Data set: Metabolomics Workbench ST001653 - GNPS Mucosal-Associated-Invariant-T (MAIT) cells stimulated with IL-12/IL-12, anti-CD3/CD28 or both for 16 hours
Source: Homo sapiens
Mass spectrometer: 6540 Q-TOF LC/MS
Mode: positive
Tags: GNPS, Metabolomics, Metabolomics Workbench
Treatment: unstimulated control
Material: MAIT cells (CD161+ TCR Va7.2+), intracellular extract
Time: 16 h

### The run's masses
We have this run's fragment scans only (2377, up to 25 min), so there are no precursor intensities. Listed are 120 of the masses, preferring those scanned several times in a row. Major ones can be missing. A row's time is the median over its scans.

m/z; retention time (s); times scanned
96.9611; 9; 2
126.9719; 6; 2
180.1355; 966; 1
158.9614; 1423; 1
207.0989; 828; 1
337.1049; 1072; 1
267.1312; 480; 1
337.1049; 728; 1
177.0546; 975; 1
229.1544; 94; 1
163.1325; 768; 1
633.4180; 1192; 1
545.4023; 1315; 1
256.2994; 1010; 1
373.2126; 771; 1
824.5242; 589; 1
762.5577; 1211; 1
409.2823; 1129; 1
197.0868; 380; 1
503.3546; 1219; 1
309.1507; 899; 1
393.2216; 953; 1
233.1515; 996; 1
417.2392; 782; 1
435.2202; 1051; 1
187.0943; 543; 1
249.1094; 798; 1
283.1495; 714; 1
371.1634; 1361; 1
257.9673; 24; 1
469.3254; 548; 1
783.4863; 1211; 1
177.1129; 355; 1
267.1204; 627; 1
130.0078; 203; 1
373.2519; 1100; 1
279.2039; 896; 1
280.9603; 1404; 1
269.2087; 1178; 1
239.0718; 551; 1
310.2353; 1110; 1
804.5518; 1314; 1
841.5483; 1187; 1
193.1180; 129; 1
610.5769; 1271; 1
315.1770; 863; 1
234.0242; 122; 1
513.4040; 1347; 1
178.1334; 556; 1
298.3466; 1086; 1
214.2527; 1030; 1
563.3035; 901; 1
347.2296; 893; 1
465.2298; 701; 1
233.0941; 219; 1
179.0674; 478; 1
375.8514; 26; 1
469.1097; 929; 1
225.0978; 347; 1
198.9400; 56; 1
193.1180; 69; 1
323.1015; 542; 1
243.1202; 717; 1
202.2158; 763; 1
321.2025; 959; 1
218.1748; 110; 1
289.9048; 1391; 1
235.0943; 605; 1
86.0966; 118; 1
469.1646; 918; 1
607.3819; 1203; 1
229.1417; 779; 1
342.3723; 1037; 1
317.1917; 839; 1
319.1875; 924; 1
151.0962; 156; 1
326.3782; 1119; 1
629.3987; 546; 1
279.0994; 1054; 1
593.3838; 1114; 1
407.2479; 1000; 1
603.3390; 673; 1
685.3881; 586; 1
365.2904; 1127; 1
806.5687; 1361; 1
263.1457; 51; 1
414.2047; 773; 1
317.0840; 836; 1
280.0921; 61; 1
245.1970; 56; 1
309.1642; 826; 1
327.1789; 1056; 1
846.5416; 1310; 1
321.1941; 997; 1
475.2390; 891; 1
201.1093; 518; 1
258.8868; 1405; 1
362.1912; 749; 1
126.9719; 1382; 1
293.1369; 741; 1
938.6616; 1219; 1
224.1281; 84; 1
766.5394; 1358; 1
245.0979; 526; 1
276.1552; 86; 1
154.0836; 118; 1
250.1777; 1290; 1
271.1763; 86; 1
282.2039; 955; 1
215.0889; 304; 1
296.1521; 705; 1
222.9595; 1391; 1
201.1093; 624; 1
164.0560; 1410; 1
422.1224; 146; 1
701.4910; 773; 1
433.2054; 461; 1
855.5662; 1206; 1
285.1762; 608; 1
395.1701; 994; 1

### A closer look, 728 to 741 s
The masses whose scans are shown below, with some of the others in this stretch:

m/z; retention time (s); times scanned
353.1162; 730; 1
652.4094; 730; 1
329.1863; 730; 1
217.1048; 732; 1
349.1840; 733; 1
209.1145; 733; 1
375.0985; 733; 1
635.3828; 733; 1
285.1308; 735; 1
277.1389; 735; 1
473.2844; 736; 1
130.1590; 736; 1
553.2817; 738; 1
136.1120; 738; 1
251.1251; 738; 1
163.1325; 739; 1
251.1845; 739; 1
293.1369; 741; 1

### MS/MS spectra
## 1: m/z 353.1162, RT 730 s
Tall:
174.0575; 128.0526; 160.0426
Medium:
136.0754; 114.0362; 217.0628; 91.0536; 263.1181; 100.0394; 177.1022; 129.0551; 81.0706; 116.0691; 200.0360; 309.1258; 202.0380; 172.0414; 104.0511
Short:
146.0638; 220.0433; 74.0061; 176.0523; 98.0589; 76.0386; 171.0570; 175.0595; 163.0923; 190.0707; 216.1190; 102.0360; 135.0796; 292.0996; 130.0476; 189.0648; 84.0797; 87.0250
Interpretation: Tentatively Benzylpenicilloic acid, CC1(C)SC(C(NC(=O)Cc2ccccc2)C(=O)O)NC1C(=O)O (C16H20N2O5S, [M+H]+). Confidence 0.67. Likely class: Carboxylic acids and derivatives.
Chance of each structure for C16H20N2O5S [M+H]+: 0.67 Benzylpenicilloic acid, CC1(C)SC(C(NC(=O)Cc2ccccc2)C(=O)O)NC1C(=O)O; 0.07 CC1(C)C(C(=O)O)N2C(=O)C(NC(=O)Cc3ccccc3)C2[SH]1O; 0.26 other
Peak formulas, by exact mass: 74.0061 C2H4NS+; 76.0386 C2H6NO2+; 81.0706 C6H9+; 91.0536 C7H7+; 100.0394 C4H6NO2+; 114.0362 C5H8NS+; 128.0526 C6H10NS+; 136.0754 C8H10NO+; 146.0638 C6H12NOS+; 160.0426 C6H10NO2S+; 174.0575 C7H12NO2S+; 176.0523 C10H10NS+; 177.1022 C10H13N2O+; 217.0628 C8H13N2O3S+; 220.0433 C11H10NO2S+; 309.1258 C15H21N2O3S+ (CO2 lost)

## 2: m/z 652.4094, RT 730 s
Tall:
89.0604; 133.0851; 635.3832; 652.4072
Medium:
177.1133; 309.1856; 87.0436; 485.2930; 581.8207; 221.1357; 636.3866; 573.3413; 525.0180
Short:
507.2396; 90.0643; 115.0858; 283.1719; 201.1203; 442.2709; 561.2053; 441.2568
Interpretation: Likely HO-PEG14-OH, OCCOCCOCCOCCOCCOCCOCCOCCOCCOCCOCCOCCOCCOCCO (C28H58O15, [M+NH4]+). This scan alone may not settle the call. Confidence 0.78.
Chance of each structure for C28H58O15 [M+NH4]+: 0.78 HO-PEG14-OH, OCCOCCOCCOCCOCCOCCOCCOCCOCCOCCOCCOCCOCCOCCO; 0.22 other
Peak formulas, by exact mass: 87.0436 C4H7O2+; 89.0604 C4H9O2+ (piece *CCOCCO); 133.0851 C6H13O3+ (piece *CCOCCOCCO); 309.1856 C21H25O2+; 635.3832 C28H59O15+ (NH3 lost); 652.4072 C28H62NO15+ precursor

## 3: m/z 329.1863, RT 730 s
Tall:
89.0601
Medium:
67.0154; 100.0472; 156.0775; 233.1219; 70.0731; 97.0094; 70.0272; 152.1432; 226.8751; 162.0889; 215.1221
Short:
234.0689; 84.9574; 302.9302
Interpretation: By mass alone: 152.1432 C10H18N+, 89.0601 C4H9O2+. Tentative formulas, best first: C19H25N2O3+ 0.18.

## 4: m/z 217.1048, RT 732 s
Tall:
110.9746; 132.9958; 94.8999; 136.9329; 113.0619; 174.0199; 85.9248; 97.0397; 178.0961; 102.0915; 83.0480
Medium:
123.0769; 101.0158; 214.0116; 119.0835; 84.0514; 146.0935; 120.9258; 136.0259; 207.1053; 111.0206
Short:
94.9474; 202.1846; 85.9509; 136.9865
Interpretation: By mass alone: 97.0397 C4H5N2O+.

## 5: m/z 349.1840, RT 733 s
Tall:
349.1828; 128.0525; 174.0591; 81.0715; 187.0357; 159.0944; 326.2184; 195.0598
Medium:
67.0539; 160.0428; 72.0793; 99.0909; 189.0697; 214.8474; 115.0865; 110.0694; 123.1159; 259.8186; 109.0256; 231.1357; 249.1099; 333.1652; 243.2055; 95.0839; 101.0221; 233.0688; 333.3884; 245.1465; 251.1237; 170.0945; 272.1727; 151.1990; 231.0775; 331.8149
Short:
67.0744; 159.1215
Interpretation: By mass alone: 123.1159 C9H15+, 115.0865 C5H11N2O+, 99.0909 C5H11N2+, 67.0539 C5H7+.

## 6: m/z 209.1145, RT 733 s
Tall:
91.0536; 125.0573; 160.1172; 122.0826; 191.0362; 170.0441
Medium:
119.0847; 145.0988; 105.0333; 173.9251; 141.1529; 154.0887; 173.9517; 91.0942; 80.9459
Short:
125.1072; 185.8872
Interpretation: Mass differences fit CH2O2 + H2O to 145.0988. By mass alone: 119.0847 C9H11+.

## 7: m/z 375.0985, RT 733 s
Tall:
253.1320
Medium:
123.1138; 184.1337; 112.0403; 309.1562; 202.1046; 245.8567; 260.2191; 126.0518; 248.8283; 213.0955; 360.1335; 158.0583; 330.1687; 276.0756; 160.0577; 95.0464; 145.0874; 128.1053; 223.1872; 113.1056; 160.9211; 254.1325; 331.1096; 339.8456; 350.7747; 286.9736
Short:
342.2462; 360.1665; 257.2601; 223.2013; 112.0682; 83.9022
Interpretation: Elutes with scan 1, and together they fit one molecule, C16H20N2O5S, as [M+H]+ there and [M+Na]+ here. That would make the ion C16H20N2NaO5S+.
Chance of each structure for C16H20N2O5S [M+Na]+: 0.43 Benzylpenicilloic acid, CC1(C)SC(C(NC(=O)Cc2ccccc2)C(=O)O)NC1C(=O)O; 0.08 CC(C)(S)C(NC=C(NC(=O)Cc1ccccc1)C(=O)O)C(=O)O; 0.04 CC1(C)C(C(=O)O)N2C(=O)C(NC(=O)Cc3ccccc3)C2[SH]1O; 0.45 other
Peak formulas, by exact mass: 95.0464 C4H8NaO+; 126.0518 C4H9NNaO2+; 158.0583 C8H9NNaO+; 160.0577 C4H11NNaO4+; 184.1337 C10H18NO2+; 253.1320 C14H18N2NaO+; 331.1096 C15H20N2NaO3S+ (CO2 lost)

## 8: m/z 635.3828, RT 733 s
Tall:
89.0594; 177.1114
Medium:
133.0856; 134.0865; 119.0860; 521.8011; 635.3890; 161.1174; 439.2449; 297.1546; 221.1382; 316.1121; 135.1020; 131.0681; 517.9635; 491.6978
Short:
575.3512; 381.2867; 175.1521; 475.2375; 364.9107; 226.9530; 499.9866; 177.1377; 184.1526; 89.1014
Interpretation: Appears at about the same time as scan 2, and the two masses fit one molecule, C28H58O15, as [M+NH4]+ there and [M+H]+ here. Likely HO-PEG14-OH, OCCOCCOCCOCCOCCOCCOCCOCCOCCOCCOCCOCCOCCOCCO (C28H58O15, [M+H]+). Confidence 0.85. Likely class: Organooxygen compounds.
Chance of each structure for C28H58O15 [M+H]+: 0.85 HO-PEG14-OH, OCCOCCOCCOCCOCCOCCOCCOCCOCCOCCOCCOCCOCCOCCO; 0.15 other
Peak formulas, by exact mass: 89.0594 C4H9O2+ (piece *CCOCCO); 119.0860 C9H11+; 133.0856 C6H13O3+ (piece *CCOCCOCCO); 135.1020 C6H15O3+ (piece *CCOCCOCCO); 161.1174 C8H17O3+; 177.1114 C8H17O4+ (piece *CCOCCOCCOCCO); 221.1382 C10H21O5+ (piece *CCOCCOCCOCCOCCO); 297.1546 C12H25O8+; 475.2375 C19H39O13+; 635.3890 C28H59O15+ precursor

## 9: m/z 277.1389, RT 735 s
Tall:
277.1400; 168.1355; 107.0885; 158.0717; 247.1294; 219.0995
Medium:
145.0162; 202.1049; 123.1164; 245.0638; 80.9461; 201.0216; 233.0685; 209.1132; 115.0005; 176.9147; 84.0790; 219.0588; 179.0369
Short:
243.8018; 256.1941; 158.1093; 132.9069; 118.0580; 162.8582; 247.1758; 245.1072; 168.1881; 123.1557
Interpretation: Mass differences fit CH2O to 247.1294. By mass alone: 123.1164 C9H15+.

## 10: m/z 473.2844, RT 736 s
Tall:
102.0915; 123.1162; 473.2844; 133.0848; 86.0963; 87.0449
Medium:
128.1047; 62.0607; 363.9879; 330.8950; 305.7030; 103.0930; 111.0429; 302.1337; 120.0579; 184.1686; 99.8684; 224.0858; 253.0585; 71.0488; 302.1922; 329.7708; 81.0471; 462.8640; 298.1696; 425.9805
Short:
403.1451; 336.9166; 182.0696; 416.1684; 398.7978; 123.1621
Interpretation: By mass alone: 123.1162 C9H15+, 102.0915 C5H12NO+, 87.0449 C4H7O2+, 86.0963 C5H12N+, 62.0607 C2H8NO+.

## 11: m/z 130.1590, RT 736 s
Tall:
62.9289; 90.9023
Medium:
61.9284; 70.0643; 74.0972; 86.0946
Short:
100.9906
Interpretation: The ion is C8H20N+. Some main peaks are unassigned, so the spectrum may be mixed.

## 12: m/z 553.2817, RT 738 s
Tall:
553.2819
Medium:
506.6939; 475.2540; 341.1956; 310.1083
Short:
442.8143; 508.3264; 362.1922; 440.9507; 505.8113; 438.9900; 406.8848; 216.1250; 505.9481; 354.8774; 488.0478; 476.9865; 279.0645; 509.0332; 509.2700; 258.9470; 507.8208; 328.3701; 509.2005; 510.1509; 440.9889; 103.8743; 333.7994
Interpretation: Tentative composition C23H46NaO13+. Another ion of the same compound would help confirm this.

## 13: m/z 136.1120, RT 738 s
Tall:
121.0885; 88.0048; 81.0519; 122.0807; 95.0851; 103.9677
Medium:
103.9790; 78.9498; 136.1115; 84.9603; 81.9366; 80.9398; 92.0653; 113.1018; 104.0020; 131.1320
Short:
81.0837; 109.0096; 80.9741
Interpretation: The ion is C9H14N+. Some main peaks are unassigned, so the spectrum may be mixed.

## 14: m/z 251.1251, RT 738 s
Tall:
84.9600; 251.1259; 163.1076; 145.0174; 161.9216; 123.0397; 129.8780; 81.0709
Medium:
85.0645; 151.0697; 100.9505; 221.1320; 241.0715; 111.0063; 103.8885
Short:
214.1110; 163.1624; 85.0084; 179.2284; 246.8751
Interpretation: Tentative composition C12H20NaO4+. This scan alone may not settle the call. Some main peaks are unassigned, so the spectrum may be mixed.

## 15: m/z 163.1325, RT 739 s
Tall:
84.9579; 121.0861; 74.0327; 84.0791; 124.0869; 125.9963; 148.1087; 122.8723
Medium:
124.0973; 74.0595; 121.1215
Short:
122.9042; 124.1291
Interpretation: Mass differences fit C3H6 to 121.0861. By mass alone: 121.0861 C5H13O3+.

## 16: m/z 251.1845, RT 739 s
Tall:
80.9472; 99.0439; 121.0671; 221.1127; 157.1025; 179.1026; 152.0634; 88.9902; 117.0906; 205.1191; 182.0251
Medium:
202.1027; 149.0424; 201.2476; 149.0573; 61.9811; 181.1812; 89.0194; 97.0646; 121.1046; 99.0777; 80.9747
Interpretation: Tentative composition C12H27O5+. This spectrum alone may not be enough to confirm it. Some main peaks are unassigned, so the spectrum may be mixed.

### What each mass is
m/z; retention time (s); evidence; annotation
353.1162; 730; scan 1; tentatively Benzylpenicilloic acid, C16H20N2O5S [M+H]+
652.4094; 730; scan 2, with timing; probably [M+NH4]+ of the molecule that gives 635.3828 (likely HO-PEG14-OH), usually a lab contaminant
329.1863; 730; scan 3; unassigned
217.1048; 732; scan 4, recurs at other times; unassigned (perhaps background, or a peak's tail)
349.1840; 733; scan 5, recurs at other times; unassigned (perhaps background, or a peak's tail)
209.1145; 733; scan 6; unassigned
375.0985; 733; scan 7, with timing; probably [M+Na]+ of the molecule that gives 353.1162 (tentatively Benzylpenicilloic acid)
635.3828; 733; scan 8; likely HO-PEG14-OH, C28H58O15 [M+H]+, usually a lab contaminant
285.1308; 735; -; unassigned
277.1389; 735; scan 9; unassigned
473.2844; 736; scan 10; unassigned
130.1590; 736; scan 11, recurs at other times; probably C8H20N+ (the spectrum may be mixed) (perhaps background, or a peak's tail)
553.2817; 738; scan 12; tentatively C23H46NaO13+
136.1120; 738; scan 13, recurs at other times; probably C9H14N+ (the spectrum may be mixed) (perhaps background, or a peak's tail)
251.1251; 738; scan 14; tentatively C12H20NaO4+ (the spectrum may be mixed)
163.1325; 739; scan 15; unassigned
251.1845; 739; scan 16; tentatively C12H27O5+ (the spectrum may be mixed)
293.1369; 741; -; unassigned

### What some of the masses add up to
- At 730 s, 2 masses probably come from one molecule, tentatively Benzylpenicilloic acid (C16H20N2O5S): 353.1162 [M+H]+ and 375.0985 [M+Na]+.
- At 733 s, 2 masses probably come from one molecule, likely HO-PEG14-OH (C28H58O15), usually a lab contaminant: 635.3828 [M+H]+ and 652.4094 [M+NH4]+.